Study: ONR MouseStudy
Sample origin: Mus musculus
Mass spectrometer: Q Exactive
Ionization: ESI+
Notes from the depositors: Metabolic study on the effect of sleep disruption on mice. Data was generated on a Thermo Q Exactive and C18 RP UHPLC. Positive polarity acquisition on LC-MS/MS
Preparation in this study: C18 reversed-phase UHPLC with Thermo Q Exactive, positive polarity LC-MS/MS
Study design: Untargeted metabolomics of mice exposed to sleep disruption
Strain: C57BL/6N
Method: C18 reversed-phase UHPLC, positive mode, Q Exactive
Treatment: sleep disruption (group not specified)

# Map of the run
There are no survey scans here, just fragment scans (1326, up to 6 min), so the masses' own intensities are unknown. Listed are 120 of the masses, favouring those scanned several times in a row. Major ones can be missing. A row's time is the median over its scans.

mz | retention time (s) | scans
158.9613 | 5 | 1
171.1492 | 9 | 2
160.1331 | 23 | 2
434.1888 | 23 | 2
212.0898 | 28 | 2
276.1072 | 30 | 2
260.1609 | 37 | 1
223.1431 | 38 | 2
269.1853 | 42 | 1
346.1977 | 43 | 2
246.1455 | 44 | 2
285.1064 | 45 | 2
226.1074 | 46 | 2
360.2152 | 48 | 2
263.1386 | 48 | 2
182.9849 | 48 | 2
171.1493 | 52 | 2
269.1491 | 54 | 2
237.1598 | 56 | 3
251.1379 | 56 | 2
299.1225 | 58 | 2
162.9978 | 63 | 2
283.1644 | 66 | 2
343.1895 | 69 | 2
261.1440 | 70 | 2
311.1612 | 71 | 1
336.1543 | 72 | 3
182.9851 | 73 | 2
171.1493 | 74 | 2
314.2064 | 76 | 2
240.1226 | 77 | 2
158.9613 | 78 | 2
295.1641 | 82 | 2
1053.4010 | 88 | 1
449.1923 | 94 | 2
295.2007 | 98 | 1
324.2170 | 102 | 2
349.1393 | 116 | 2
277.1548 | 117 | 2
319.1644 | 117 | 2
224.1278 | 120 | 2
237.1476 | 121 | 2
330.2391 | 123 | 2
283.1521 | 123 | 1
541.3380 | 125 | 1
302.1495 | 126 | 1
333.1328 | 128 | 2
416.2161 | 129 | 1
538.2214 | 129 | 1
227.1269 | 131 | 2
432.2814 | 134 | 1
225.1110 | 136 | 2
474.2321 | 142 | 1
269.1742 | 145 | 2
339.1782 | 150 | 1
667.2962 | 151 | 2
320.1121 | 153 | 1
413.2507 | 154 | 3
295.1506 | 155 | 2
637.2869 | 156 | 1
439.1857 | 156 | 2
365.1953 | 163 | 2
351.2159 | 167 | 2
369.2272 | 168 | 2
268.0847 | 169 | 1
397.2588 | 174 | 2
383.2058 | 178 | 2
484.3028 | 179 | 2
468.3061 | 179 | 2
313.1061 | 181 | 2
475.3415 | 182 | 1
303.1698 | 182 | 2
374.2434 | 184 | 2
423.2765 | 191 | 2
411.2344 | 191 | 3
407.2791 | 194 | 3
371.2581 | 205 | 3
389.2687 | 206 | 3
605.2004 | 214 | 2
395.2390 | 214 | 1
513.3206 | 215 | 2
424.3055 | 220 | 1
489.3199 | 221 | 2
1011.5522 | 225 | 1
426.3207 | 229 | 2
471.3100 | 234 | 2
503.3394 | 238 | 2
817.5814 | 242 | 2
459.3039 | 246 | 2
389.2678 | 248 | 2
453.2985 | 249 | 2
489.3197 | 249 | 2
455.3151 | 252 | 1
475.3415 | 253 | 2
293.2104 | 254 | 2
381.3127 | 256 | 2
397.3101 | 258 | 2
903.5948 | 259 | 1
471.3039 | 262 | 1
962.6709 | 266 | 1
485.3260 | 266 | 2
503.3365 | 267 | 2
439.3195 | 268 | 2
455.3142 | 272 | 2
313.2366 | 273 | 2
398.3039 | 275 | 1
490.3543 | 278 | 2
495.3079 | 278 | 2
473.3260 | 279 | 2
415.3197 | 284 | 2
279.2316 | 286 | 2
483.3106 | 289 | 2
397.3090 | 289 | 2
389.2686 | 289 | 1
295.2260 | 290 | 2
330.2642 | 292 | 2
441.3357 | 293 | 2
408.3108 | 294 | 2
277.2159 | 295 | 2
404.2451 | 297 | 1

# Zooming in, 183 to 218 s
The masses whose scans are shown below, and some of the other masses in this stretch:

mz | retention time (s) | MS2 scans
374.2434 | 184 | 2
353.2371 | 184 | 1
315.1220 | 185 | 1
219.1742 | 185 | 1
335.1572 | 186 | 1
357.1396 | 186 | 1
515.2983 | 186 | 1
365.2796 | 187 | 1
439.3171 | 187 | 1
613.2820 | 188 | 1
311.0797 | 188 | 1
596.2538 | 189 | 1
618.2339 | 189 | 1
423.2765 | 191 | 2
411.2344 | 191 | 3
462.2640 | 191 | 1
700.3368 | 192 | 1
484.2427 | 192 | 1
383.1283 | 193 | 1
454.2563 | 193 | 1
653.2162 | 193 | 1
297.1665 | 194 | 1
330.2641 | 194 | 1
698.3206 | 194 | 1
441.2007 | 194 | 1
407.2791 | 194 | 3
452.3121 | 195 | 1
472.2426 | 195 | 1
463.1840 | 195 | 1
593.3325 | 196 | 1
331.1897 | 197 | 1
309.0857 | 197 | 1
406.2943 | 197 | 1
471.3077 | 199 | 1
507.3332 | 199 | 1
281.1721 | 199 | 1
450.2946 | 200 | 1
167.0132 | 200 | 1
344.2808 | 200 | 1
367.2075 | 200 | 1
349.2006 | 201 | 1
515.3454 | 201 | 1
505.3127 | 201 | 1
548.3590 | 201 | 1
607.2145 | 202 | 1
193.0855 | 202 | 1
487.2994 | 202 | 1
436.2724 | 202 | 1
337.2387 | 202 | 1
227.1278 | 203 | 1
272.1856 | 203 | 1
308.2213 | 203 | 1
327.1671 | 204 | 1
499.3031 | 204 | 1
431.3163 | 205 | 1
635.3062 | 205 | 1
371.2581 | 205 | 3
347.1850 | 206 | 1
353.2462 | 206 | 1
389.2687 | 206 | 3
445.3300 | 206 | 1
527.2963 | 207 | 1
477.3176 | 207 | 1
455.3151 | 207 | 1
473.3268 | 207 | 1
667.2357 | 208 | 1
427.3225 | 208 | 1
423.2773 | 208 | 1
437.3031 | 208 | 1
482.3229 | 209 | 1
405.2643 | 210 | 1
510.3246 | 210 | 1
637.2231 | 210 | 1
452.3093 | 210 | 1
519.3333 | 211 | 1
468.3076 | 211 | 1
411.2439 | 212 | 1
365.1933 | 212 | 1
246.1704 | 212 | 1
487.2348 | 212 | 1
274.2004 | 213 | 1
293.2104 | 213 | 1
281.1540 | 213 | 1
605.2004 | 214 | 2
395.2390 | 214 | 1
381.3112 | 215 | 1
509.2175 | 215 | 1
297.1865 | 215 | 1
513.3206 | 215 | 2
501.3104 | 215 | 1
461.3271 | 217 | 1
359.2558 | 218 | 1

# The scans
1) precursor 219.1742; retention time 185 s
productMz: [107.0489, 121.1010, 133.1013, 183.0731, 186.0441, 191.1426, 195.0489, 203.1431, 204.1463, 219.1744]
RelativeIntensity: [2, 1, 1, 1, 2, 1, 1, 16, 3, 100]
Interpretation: Ion formula probably C15H23O+. (p = 0.74).
Chance of each structure for C15H22O [M+H]+:
  3,5-Di-tert-butylbenzaldehyde, CC(C)(C)c1cc(C=O)cc(C(C)(C)C)c1 (38%)
  other (62%)
Assigned peaks:
  107.0489 C7H7O+
  133.1013 C10H13+ loss of C5H10O
  191.1426 C13H19O+ loss of C2H4
  203.1431 C14H19O+ loss of CH4
  219.1744 C15H23O+ precursor

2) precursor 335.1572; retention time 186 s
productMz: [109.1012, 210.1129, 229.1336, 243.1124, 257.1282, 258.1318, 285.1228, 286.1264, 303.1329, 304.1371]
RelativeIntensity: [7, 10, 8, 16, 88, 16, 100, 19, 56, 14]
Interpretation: Fragments with one fitting formula: 109.1012 C8H13+. Formula: undetermined. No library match.

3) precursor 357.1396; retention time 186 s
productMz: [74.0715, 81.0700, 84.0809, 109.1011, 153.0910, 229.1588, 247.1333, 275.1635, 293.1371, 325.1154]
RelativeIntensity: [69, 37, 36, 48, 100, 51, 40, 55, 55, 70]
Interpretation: Fragments with one fitting formula: 109.1011 C8H13+, 84.0809 C5H10N+, 81.0700 C6H9+, 74.0715 C2H8N3+. Often a marker: 84.0809 (lysine or pipecolate immonium); isomers are possible. Formula: undetermined. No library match.

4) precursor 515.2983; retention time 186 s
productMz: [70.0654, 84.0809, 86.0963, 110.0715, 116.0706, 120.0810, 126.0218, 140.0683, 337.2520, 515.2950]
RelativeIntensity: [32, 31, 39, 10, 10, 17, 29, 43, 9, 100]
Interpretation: Fragments with one fitting formula: 120.0810 C8H10N+, 116.0706 C5H10NO2+, 86.0963 C5H12N+, 84.0809 C5H10N+, 70.0654 C4H8N+. Often a marker: 120.0810 (phenylalanine immonium), 86.0963 (leucine or isoleucine immonium), 84.0809 (lysine or pipecolate immonium); isomers are possible. Formula: undetermined. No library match.

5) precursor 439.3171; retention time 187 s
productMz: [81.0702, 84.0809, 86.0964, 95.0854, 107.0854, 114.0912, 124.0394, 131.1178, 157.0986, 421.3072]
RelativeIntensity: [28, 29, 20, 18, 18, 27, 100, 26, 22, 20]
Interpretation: Ion formula probably C24H43N2O5+. A better scan would help confirm this. (p = 0.70).
Assigned peaks:
  81.0702 C6H9+
  84.0809 C5H10N+
  86.0964 C5H12N+
  95.0854 C7H11+
  107.0854 C8H11+
  114.0912 C6H12NO+
  124.0394 C6H6NO2+
  131.1178 C6H15N2O+
  421.3072 C24H41N2O4+ loss of H2O

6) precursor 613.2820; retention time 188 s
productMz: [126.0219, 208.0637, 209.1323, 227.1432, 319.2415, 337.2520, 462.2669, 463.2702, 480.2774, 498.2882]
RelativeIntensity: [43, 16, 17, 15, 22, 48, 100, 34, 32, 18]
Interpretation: [M+NH4]+ of C26H45NO10S2; a weak lead is 3-Sulfocholyltaurine, CC(CCC(=O)NCCS(=O)(=O)O)C1CCC2C3C(O)CC4CC(OS(=O)(=O)O)CCC4(C)C3CC(O)C12C or something close to it. (p = 0.52).
Chance of each structure for C26H45NO10S2 [M+NH4]+:
  3-Sulfocholyltaurine, CC(CCC(=O)NCCS(=O)(=O)O)C1CCC2C3C(O)CC4CC(OS(=O)(=O)O)CCC4(C)C3CC(O)C12C (28%)
  CC(CCC(=O)NCCS(=O)(=O)O)C1CCC2C3C(OS(=O)(=O)O)CC4CC(O)CCC4(C)C3CC(O)C12C (14%)
  CC(CCC(=O)NCCS(=O)(=O)O)C1CCC2C3C(O)CC4CC(O)CCC4(C)C3CC(OS(=O)(=O)O)C12C (in silico) (3%)
  other (55%)
Assigned peaks:
  126.0219 C2H8NO3S+
  208.0637 C7H14NO4S+
  227.1432 C16H19O+

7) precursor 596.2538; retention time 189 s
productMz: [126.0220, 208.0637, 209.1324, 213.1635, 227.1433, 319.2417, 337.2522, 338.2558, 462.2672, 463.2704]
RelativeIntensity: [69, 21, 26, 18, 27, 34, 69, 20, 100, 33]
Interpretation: Appears at about the same time as scan 6, and the two masses fit one molecule, C26H45NO10S2, as [M+NH4]+ there and [M+H]+ here. The ion is then C26H46NO10S2+.
Assigned peaks:
  126.0220 C2H8NO3S+
  208.0637 C7H14NO4S+
  209.1324 C16H17+
  213.1635 C16H21+
  227.1433 C16H19O+
  319.2417 C24H31+
  337.2522 C24H33O+

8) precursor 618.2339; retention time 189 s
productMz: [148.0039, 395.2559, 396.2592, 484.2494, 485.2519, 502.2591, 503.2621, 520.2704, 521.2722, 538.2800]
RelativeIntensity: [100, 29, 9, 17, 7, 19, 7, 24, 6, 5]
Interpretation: [M+Na]+ of C26H45NO10S2; a weak lead is 3-Sulfocholyltaurine, CC(CCC(=O)NCCS(=O)(=O)O)C1CCC2C3C(O)CC4CC(OS(=O)(=O)O)CCC4(C)C3CC(O)C12C or something close to it. (p = 0.52). Likely class: Steroids and steroid derivatives.
Chance of each structure for C26H45NO10S2 [M+Na]+:
  3-Sulfocholyltaurine, CC(CCC(=O)NCCS(=O)(=O)O)C1CCC2C3C(O)CC4CC(OS(=O)(=O)O)CCC4(C)C3CC(O)C12C (14%)
  CC(CCC(=O)NCCS(=O)(=O)O)C1CCC2C3C(OS(=O)(=O)O)CC4CC(O)CCC4(C)C3CC(O)C12C (9%)
  CC(CCC(=O)NCCS(=O)(=O)O)C1CCC2C3C(OS(=O)(=O)O)C(O)C4CC(O)CCC4(C)C3CCC12C (7%)
  other (70%)
Assigned peaks:
  520.2704 C26H43NNaO6S+ loss of H2O4S
  538.2800 C26H45NNaO7S+ loss of SO3

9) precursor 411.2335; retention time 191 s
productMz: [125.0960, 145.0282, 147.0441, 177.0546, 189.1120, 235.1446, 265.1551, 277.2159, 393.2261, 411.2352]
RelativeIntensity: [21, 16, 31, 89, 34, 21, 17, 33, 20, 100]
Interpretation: Ion formula probably C20H36NaO7+. A better scan would help confirm this. (p = 0.60).
Assigned peaks:
  125.0960 C8H13O+
  145.0282 C9H5O2+
  147.0441 C9H7O2+
  177.0546 C10H9O3+
  189.1120 C9H17O4+
  277.2159 C18H29O2+
  393.2261 C20H34NaO6+ loss of H2O
  411.2352 C20H36NaO7+ precursor

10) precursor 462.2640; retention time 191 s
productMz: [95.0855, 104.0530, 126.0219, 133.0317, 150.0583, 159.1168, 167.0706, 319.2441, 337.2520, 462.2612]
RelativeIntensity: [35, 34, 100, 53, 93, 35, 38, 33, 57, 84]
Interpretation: Fragments with one fitting formula: 159.1168 C12H15+, 95.0855 C7H11+. Formula: undetermined. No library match.

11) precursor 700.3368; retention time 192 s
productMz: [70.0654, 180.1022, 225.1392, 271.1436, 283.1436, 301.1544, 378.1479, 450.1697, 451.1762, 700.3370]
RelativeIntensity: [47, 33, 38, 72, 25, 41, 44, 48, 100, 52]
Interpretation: Fragments with one fitting formula: 70.0654 C4H8N+. Often a marker: 70.0654 (proline immonium); isomers are possible. Formula: undetermined. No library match.

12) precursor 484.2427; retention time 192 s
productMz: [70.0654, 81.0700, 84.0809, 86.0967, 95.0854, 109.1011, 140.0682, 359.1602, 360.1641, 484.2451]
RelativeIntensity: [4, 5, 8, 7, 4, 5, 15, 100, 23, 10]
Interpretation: Ion formula probably C26H34N3O6+. (p = 0.66).
Assigned peaks:
  70.0654 C4H8N+
  81.0700 C6H9+
  84.0809 C5H10N+
  86.0967 C5H12N+
  95.0854 C7H11+
  109.1011 C8H13+
  359.1602 C19H23N2O5+
  484.2451 C26H34N3O6+ precursor

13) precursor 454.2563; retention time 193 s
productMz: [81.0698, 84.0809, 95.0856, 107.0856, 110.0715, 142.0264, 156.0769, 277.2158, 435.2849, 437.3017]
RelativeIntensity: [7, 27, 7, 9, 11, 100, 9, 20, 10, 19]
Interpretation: Fragments with one fitting formula: 107.0856 C8H11+, 95.0856 C7H11+, 84.0809 C5H10N+, 81.0698 C6H9+. Often a marker: 84.0809 (lysine or pipecolate immonium); isomers are possible. Formula: undetermined. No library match.

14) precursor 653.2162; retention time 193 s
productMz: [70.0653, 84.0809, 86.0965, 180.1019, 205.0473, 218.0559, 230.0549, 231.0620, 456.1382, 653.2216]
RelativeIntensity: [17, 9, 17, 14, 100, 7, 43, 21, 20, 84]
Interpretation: Fragments with one fitting formula: 86.0965 C5H12N+, 84.0809 C5H10N+, 70.0653 C4H8N+. Often a marker: 86.0965 (leucine or isoleucine immonium), 70.0653 (proline immonium); isomers are possible. Formula: undetermined. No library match.

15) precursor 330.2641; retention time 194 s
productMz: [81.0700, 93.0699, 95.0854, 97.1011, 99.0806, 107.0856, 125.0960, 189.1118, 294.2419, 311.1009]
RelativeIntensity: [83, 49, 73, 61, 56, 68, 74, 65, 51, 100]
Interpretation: The ion is C18H36NO4+. (p = 0.95).
Assigned peaks:
  81.0700 C6H9+
  93.0699 C7H9+
  95.0854 C7H11+
  97.1011 C7H13+
  99.0806 C6H11O+
  107.0856 C8H11+
  125.0960 C8H13O+
  189.1118 C9H17O4+
  294.2419 C18H32NO2+ loss of 2 H2O

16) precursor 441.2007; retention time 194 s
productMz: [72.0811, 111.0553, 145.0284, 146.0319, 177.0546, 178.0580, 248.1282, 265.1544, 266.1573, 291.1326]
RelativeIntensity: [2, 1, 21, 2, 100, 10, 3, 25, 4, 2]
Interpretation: Diferuloyl putrescine, C24H28N2O6, [M+H]+, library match (level 2). SMILES COc1cc(C=CC(=O)NCCCCNC(=O)C=Cc2ccc(O)c(OC)c2)ccc1O.
Assigned peaks:
  145.0284 C9H5O2+
  177.0546 C10H9O3+ feruloyl acylium
  248.1282 C14H18NO3+ (piece *CCCCNC(=O)C=Cc1ccc(O)c(OC)c1)
  265.1544 C14H21N2O3+ (piece *NCCCCNC(=O)C=Cc1ccc(O)c(OC)c1)

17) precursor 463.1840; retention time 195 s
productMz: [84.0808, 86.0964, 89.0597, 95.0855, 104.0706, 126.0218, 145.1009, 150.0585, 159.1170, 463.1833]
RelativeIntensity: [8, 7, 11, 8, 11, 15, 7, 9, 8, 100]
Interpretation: Elutes with scan 16, and the two masses fit one molecule, C24H28N2O6, as [M+H]+ there and [M+Na]+ here. [M+Na]+ of C24H28N2O6; best candidate, uncertain: Diferuloyl putrescine, COc1cc(C=CC(=O)NCCCCNC(=O)C=Cc2ccc(O)c(OC)c2)ccc1O. A better scan would help confirm this. (p = 0.61).
Chance of each structure for C24H28N2O6 [M+Na]+:
  Diferuloyl putrescine, COc1cc(C=CC(=O)NCCCCNC(=O)C=Cc2ccc(O)c(OC)c2)ccc1O (61%)
  COc1ccc(C=CC(=O)NCCCCNC(=O)C=Cc2ccc(OC)c(O)c2)cc1O (4%)
  other (35%)
Assigned peaks:
  84.0808 C5H10N+
  86.0964 C5H12N+
  95.0855 C7H11+
  104.0706 C4H10NO2+
  145.1009 C11H13+
  159.1170 C12H15+
  463.1833 C24H28N2NaO6+ precursor

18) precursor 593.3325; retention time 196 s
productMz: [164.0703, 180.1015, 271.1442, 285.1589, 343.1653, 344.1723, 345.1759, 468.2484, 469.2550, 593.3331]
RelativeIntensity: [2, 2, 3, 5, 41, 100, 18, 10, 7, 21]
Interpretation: Ion C33H45N4O6+, likely [M+H]+ of C33H44N4O6; structure open. (p = 0.74). Likely class: Tetrapyrroles and derivatives.
Chance of each structure for C33H44N4O6 [M+H]+:
  CCC1=C(C)C(Cc2[nH]c(C=C3N=C(CC4NC(=O)C(C)C4CC)C(C)=C3CCC(=O)O)c(CCC(=O)O)c2C)NC1=O (in silico) (16%)
  other (84%)
Assigned peaks:
  285.1589 C17H21N2O2+
  343.1653 C19H23N2O4+
  344.1723 C19H24N2O4+•
  468.2484 C26H34N3O5+
  593.3331 C33H45N4O6+ precursor

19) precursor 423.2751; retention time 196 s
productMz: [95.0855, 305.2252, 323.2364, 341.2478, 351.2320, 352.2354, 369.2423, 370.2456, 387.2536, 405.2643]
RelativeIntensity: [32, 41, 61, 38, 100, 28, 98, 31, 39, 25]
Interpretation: Ion C24H39O6+, likely [M+H]+ of C24H38O6; structure open. (p = 0.99).
Chance of each structure for C24H38O6 [M+H]+:
  CC(CCC(=O)O)C1CCC2C3C(=O)C(O)C4CC(O)CCC4(C)C3CC(O)C12C (9%)
  CC(CCC(=O)O)C1CCC2C3C(O)CC4CC(O)CCC4(C)C3C(=O)C(O)C12C (8%)
  other (83%)
Assigned peaks:
  95.0855 C7H11+
  305.2252 C23H29+
  323.2364 C23H31O+
  341.2478 C23H33O2+
  351.2320 C24H31O2+
  369.2423 C24H33O3+ loss of 3 H2O
  387.2536 C24H35O4+ loss of 2 H2O
  405.2643 C24H37O5+ loss of H2O

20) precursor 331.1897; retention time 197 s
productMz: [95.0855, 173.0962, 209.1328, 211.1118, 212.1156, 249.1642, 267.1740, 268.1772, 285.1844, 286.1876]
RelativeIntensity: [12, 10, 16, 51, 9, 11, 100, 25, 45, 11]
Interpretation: The ion is C20H27O4+. (p = 1.00). Likely class: Prenol lipids.
Assigned peaks:
  95.0855 C7H11+
  173.0962 C12H13O+
  209.1328 C16H17+
  211.1118 C15H15O+
  249.1642 C19H21+
  267.1740 C19H23O+ loss of CH2O2 + H2O
  285.1844 C19H25O2+ loss of CH2O2

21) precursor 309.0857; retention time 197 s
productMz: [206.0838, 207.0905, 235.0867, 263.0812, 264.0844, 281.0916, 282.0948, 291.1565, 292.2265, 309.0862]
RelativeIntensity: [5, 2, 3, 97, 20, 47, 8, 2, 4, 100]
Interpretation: Likely Flazin, O=C(O)c1cc2c([nH]c3ccccc32)c(-c2ccc(CO)o2)n1 (C17H12N2O4, [M+H]+). (p = 0.75).
Chance of each structure for C17H12N2O4 [M+H]+:
  Flazin, O=C(O)c1cc2c([nH]c3ccccc32)c(-c2ccc(CO)o2)n1 (75%)
  other (25%)
Assigned peaks:
  263.0812 C16H11N2O2+ loss of CH2O2
  281.0916 C16H13N2O3+ loss of CO
  309.0862 C17H13N2O4+ precursor

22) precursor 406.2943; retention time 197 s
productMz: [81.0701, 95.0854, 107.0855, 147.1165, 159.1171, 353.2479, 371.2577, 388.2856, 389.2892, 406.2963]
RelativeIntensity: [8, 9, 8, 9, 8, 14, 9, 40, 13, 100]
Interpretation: Ion C24H40NO4+, likely [M+H]+ of C24H39NO4; structure open. (p = 0.72). Likely class: Steroids and steroid derivatives.
Chance of each structure for C24H39NO4 [M+H]+:
  CC(CCC(=O)O)C1CCC2C3C(=NO)CC4CC(O)CCC4(C)C3CCC12C (13%)
  CC(CCC(=O)O)C1CCC2C3NC(=O)CC4CC(O)CCC4(C)C3CCC12C (10%)
  CC(CCC(=O)O)C1CCC2C3CCC4CC(O)CCC4(C)C3CC(=O)NC12C (6%)
  CC(CCC(=O)O)C1CCC2C3C(N)C(=O)C4CC(O)CCC4(C)C3CCC12C (in silico) (6%)
  CC(CCC(=O)O)C1CCC2C1(C)CCC1C3(C)CCC(O)CC3CC(=O)C12N (4%)
  other (61%)
Assigned peaks:
  81.0701 C6H9+
  95.0854 C7H11+
  107.0855 C8H11+
  147.1165 C11H15+
  159.1171 C12H15+
  353.2479 C24H33O2+ loss of 2 H2O + NH3
  371.2577 C24H35O3+ loss of H2O + NH3
  388.2856 C24H38NO3+ loss of H2O
  406.2963 C24H40NO4+ precursor

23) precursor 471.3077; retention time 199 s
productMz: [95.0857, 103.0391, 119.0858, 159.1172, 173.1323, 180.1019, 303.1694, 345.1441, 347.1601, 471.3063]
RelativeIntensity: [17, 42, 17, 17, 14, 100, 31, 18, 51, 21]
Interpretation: Ion formula probably C29H43O5+. A better scan would help confirm this. (p = 0.74).
Assigned peaks:
  95.0857 C7H11+
  103.0391 C4H7O3+
  119.0858 C9H11+
  159.1172 C12H15+
  173.1323 C13H17+
  471.3063 C29H43O5+ precursor

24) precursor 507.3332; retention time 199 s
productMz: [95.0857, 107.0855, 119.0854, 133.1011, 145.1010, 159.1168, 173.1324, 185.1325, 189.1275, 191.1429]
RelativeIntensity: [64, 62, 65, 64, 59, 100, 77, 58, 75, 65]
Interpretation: Fragments with one fitting formula: 173.1324 C13H17+, 159.1168 C12H15+, 145.1010 C11H13+, 133.1011 C10H13+, 119.0854 C9H11+, 107.0855 C8H11+, 95.0857 C7H11+. Formula: undetermined. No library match.

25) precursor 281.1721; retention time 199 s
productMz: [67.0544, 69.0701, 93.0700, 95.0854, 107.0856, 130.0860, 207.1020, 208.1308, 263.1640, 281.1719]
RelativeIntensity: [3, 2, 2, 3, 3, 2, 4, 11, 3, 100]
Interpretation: Fragments with one fitting formula: 95.0854 C7H11+, 69.0701 C5H9+, 67.0544 C5H7+. Formula candidates: C10H26N4O3P+ 0.34. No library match.

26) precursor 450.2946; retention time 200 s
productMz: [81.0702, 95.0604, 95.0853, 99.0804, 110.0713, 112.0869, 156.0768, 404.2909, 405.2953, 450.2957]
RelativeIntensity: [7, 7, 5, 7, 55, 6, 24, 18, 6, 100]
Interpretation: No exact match. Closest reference: a known compound, CC12CCC(O)CC1CCC1C2C(O)CC2(C)C1CCC2(O)C(CO)NC(Cc1cnc[nH]1)C(=O)O ([M+H]+ 506.3225), shifted by -56.0262 (-C3H4O). That gives C24H39N3O5 ([M+H]+). The scaffold is a hypothesis.
Assigned peaks:
  81.0702 C6H9+
  95.0604 C5H7N2+
  95.0853 C7H11+
  110.0713 C5H8N3+
  112.0869 C5H10N3+
  156.0768 C6H10N3O2+
  404.2909 C23H38N3O3+ loss of CH2O2
  450.2957 C24H40N3O5+ precursor

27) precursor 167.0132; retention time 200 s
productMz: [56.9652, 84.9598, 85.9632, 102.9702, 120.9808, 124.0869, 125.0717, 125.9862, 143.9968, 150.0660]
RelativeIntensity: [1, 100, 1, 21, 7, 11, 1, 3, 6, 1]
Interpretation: Reads as inorganic or metal-containing ion. (p = 0.80)

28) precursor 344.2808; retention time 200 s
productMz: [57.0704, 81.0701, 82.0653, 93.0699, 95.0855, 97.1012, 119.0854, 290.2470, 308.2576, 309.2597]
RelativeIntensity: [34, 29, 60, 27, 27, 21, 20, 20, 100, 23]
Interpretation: The ion is C19H38NO4+. (p = 0.99).
Assigned peaks:
  57.0704 C4H9+
  81.0701 C6H9+
  82.0653 C5H8N+
  93.0699 C7H9+
  95.0855 C7H11+
  97.1012 C7H13+
  119.0854 C9H11+
  290.2470 C19H32NO+ loss of 3 H2O
  308.2576 C19H34NO2+ loss of 2 H2O

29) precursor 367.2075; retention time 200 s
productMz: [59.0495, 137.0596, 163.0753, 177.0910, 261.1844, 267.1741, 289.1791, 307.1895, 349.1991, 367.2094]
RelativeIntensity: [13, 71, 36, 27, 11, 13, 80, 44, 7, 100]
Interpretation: Ion formula probably C18H32NaO6+. A better scan would help confirm this. (p = 0.73).
Assigned peaks:
  59.0495 C3H7O+
  137.0596 C8H9O2+
  163.0753 C10H11O2+
  177.0910 C11H13O2+
  261.1844 C17H25O2+
  289.1791 C18H25O3+
  349.1991 C18H30NaO5+ loss of H2O
  367.2094 C18H32NaO6+ precursor

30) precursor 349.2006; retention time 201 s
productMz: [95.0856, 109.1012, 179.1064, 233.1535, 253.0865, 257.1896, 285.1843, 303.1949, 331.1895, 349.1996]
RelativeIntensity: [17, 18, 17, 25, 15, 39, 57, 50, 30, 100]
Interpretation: Ion C20H29O5+, likely [M+H]+ of C20H28O5; structure open. (p = 0.95).
Chance of each structure for C20H28O5 [M+H]+:
  Gibberellin A53, C=C1CC23CC1(O)CCC2C1(C)CCCC(C)(C(=O)O)C1C3C(=O)O (9%)
  C=C1CC23CC1CCC2C1(CO)CCCC(C)(C(=O)O)C1C3C(=O)O (7%)
  C=C1CC2(C=O)CC1CCC2C1(C)CCCC(C)(C(=O)O)C1C(=O)O (3%)
  other (81%)
Assigned peaks:
  95.0856 C7H11+
  109.1012 C8H13+
  179.1064 C11H15O2+
  233.1535 C15H21O2+
  257.1896 C18H25O+ loss of C2H4O4
  285.1843 C19H25O2+ loss of CH2O2 + H2O
  303.1949 C19H27O3+ loss of CH2O2
  331.1895 C20H27O4+ loss of H2O
  349.1996 C20H29O5+ precursor

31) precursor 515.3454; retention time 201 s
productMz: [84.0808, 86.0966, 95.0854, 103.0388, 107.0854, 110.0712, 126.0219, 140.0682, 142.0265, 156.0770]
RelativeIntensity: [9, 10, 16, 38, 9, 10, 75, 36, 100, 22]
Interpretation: Ion formula probably C28H48N2NaO5+. This ion alone may not settle the call. (p = 0.57).
Assigned peaks:
  84.0808 C5H10N+
  86.0966 C5H12N+
  95.0854 C7H11+
  103.0388 C4H7O3+
  107.0854 C8H11+
  140.0682 C5H11NNaO2+
  142.0265 C7H5NNaO+

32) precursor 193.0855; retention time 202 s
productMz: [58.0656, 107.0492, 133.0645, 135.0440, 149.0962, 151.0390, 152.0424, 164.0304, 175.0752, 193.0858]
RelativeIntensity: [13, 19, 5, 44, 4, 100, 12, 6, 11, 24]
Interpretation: The ion is C11H13O3+. (p = 1.00).
Assigned peaks:
  107.0492 C7H7O+ loss of C4H6O2
  133.0645 C9H9O+ loss of C2H4O2
  135.0440 C8H7O2+ loss of C3H6O
  149.0962 C10H13O+ loss of CO2
  151.0390 C8H7O3+ loss of C3H6
  175.0752 C11H11O2+ loss of H2O
  193.0858 C11H13O3+ precursor

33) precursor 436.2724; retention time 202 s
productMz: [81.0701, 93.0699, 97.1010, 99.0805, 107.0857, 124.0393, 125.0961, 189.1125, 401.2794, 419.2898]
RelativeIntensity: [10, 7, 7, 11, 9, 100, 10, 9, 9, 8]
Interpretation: Fragments with one fitting formula: 125.0961 C8H13O+, 124.0393 C6H6NO2+, 107.0857 C8H11+, 99.0805 C6H11O+, 97.1010 C7H13+, 93.0699 C7H9+, 81.0701 C6H9+. Formula candidates: C21H42NO6S+ 0.37. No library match.

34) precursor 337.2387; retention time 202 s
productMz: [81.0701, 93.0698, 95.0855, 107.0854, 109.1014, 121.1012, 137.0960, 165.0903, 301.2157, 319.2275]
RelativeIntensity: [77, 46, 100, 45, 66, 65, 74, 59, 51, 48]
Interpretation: Precursor loses H2O to 319.2275. Fragments with one fitting formula: 109.1014 C8H13+, 107.0854 C8H11+, 95.0855 C7H11+, 93.0698 C7H9+, 81.0701 C6H9+. Formula: undetermined. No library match.

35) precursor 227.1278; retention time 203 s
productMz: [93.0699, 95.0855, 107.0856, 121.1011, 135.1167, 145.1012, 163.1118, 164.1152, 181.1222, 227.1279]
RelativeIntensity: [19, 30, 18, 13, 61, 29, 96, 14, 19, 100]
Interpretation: Ion C12H19O4+, likely [M+H]+ of C12H18O4; structure open. (p = 0.92).
Assigned peaks:
  93.0699 C7H9+
  95.0855 C7H11+
  107.0856 C8H11+
  135.1167 C10H15+ loss of C2H4O4
  145.1012 C11H13+
  163.1118 C11H15O+ loss of CH2O2 + H2O
  181.1222 C11H17O2+ loss of CH2O2
  227.1279 C12H19O4+ precursor

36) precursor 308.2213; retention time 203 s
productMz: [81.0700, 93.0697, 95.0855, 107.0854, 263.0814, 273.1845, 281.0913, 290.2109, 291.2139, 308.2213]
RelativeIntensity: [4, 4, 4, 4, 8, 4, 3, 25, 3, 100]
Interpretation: The ion is C18H30NO3+. (p = 0.99).
Assigned peaks:
  81.0700 C6H9+
  93.0697 C7H9+
  95.0855 C7H11+
  107.0854 C8H11+
  273.1845 C18H25O2+ loss of H2O + NH3
  290.2109 C18H28NO2+ loss of H2O
  308.2213 C18H30NO3+ precursor

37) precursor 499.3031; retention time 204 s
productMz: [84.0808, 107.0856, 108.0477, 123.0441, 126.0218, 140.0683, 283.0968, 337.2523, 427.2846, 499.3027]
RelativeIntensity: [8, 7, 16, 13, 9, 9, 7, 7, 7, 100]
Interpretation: Precursor loses C6H10O5 to 337.2523. Fragments with one fitting formula: 123.0441 C7H7O2+, 107.0856 C8H11+, 84.0808 C5H10N+. Often a marker: 84.0808 (lysine or pipecolate immonium); isomers are possible. Formula: undetermined. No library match.

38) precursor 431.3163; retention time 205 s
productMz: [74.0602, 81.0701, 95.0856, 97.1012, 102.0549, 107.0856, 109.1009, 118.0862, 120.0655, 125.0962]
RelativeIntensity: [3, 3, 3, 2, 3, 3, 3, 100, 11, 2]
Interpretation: Fragments with one fitting formula: 120.0655 C4H10NO3+, 118.0862 C5H12NO2+. Formula: undetermined. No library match.

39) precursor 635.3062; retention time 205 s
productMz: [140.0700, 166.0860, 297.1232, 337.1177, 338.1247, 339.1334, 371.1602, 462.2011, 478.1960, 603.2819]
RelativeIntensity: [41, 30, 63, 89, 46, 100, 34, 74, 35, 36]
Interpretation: Ion C34H43N4O8+, likely [M+H]+ of C34H42N4O8; structure open. (p = 0.90). Likely class: Tetrapyrroles and derivatives.
Chance of each structure for C34H42N4O8 [M+H]+:
  CCC1=C(C)C(Cc2[nH]c(C3c4[nH]c(CC5NC(=O)C(C)=C5CCO)c(C)c4C(=O)C3C(=O)OC)c(CCC(=O)O)c2C)NC1=O (in silico) (12%)
  other (88%)
Assigned peaks:
  140.0700 C7H10NO2+
  166.0860 C9H12NO2+
  297.1232 C17H17N2O3+
  337.1177 C19H17N2O4+
  338.1247 C16H20NO7+
  339.1334 C19H19N2O4+
  371.1602 C20H23N2O5+
  462.2011 C26H28N3O5+
  478.1960 C26H28N3O6+
  603.2819 C33H39N4O7+ loss of CH4O

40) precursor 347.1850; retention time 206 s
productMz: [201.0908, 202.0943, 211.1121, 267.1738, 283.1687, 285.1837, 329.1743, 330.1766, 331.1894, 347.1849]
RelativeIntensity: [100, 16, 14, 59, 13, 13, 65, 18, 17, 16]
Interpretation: The ion is C20H27O5+. (p = 1.00).
Assigned peaks:
  201.0908 C13H13O2+
  211.1121 C15H15O+
  267.1738 C19H23O+ loss of CH4O4
  283.1687 C19H23O2+ loss of CH2O2 + H2O
  285.1837 C19H25O2+ loss of CH2O3
  329.1743 C20H25O4+ loss of H2O
  347.1849 C20H27O5+ precursor

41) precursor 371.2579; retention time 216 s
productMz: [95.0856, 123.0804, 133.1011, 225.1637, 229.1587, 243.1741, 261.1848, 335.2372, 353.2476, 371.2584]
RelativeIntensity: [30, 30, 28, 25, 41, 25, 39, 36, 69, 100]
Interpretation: The ion is C24H35O3+. (p = 1.00). Likely class: Steroids and steroid derivatives.
Assigned peaks:
  95.0856 C7H11+
  123.0804 C8H11O+
  133.1011 C10H13+
  225.1637 C17H21+
  229.1587 C16H21O+
  243.1741 C17H23O+
  261.1848 C17H25O2+
  335.2372 C24H31O+ loss of 2 H2O
  353.2476 C24H33O2+ loss of H2O
  371.2584 C24H35O3+ precursor

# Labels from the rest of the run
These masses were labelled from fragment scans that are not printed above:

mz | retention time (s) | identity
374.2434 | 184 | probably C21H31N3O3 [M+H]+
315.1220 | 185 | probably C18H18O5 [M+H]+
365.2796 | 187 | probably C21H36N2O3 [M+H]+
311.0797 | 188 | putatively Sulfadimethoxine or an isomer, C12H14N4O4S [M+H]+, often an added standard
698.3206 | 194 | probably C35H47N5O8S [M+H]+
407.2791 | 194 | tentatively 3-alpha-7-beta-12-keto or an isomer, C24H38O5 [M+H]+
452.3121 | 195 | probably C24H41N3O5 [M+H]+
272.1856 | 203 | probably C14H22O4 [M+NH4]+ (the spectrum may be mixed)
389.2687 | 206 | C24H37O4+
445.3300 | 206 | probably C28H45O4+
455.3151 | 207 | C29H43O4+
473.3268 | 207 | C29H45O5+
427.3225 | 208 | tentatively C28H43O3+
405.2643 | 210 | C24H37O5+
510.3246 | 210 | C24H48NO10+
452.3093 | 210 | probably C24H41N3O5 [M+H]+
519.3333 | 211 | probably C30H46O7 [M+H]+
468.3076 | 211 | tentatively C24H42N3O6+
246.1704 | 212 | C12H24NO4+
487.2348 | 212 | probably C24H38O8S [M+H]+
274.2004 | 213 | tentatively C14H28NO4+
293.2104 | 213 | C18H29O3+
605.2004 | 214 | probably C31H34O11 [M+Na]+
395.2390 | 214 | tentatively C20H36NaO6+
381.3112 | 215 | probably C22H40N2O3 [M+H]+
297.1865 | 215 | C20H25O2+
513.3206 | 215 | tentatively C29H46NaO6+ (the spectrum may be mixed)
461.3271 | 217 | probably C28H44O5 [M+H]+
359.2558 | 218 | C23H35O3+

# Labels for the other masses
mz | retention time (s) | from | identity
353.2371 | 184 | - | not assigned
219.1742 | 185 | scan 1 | tentatively C15H23O+
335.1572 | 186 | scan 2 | not assigned
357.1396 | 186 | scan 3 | not assigned
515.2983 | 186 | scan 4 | not assigned
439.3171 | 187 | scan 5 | tentatively C24H43N2O5+
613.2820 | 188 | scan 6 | tentatively 3-Sulfocholyltaurine or an isomer, C26H45NO10S2 [M+NH4]+
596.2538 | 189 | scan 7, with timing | probably [M+H]+ of the molecule that gives 613.2820 (tentatively 3-Sulfocholyltaurine or an isomer)
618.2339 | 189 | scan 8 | tentatively 3-Sulfocholyltaurine or an isomer, C26H45NO10S2 [M+Na]+
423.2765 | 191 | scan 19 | probably C24H38O6 [M+H]+
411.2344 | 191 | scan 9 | tentatively C20H36NaO7+
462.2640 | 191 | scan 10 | not assigned
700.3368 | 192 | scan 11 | not assigned
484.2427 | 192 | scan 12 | tentatively C26H34N3O6+
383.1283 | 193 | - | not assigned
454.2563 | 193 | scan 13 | not assigned
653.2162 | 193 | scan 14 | not assigned
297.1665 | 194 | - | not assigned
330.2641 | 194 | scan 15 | C18H36NO4+
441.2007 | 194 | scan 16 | putatively Diferuloyl putrescine, C24H28N2O6 [M+H]+
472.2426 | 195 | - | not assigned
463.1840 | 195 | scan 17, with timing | probably [M+Na]+ of the molecule that gives 441.2007 (putatively Diferuloyl putrescine)
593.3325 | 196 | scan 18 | probably C33H44N4O6 [M+H]+
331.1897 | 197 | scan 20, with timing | probably [M+H-H2O]+ of the molecule that gives 349.2006 (C20H28O5)
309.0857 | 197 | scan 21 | likely Flazin, C17H12N2O4 [M+H]+
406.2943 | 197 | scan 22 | probably C24H39NO4 [M+H]+
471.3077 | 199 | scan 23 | tentatively C29H43O5+
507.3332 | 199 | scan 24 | not assigned
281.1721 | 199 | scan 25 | not assigned
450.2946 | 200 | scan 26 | probably C24H39N3O5 [M+H]+
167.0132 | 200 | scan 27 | probably an inorganic or metal-containing ion
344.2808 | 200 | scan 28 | C19H38NO4+
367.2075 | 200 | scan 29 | tentatively C18H32NaO6+
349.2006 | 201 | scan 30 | probably C20H28O5 [M+H]+
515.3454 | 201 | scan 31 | tentatively C28H48N2NaO5+
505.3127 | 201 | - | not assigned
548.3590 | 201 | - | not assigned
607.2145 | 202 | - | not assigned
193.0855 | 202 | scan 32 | C11H13O3+
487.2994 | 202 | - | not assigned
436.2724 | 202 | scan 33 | not assigned
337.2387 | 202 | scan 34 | not assigned
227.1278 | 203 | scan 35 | probably C12H18O4 [M+H]+
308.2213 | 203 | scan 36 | C18H30NO3+
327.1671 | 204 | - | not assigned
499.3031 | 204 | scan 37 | not assigned
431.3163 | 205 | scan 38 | not assigned
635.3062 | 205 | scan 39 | probably C34H42N4O8 [M+H]+
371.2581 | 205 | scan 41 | C24H35O3+
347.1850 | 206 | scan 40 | C20H27O5+
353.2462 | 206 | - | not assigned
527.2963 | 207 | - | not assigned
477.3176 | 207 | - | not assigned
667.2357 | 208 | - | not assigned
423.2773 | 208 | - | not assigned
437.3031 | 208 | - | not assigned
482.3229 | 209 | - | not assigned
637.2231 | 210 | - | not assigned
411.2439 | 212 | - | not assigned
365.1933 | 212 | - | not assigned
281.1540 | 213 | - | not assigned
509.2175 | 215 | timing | probably [M+Na]+ of the molecule that gives 487.2348 (C24H38O8S)
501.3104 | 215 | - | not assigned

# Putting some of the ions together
- At 188 s, 2 masses probably come from one molecule, tentatively 3-Sulfocholyltaurine or an isomer (C26H45NO10S2): 613.2820 [M+NH4]+ and 596.2538 [M+H]+.
- At 194 s, 2 masses probably come from one molecule, putatively Diferuloyl putrescine (C24H28N2O6): 441.2007 [M+H]+ and 463.1840 [M+Na]+.
- At 201 s, 2 masses probably come from one molecule, C20H28O5: 349.2006 [M+H]+ and 331.1897 [M+H-H2O]+.
- At 212 s, 2 masses probably come from one molecule, C24H38O8S: 487.2348 [M+H]+ and 509.2175 [M+Na]+.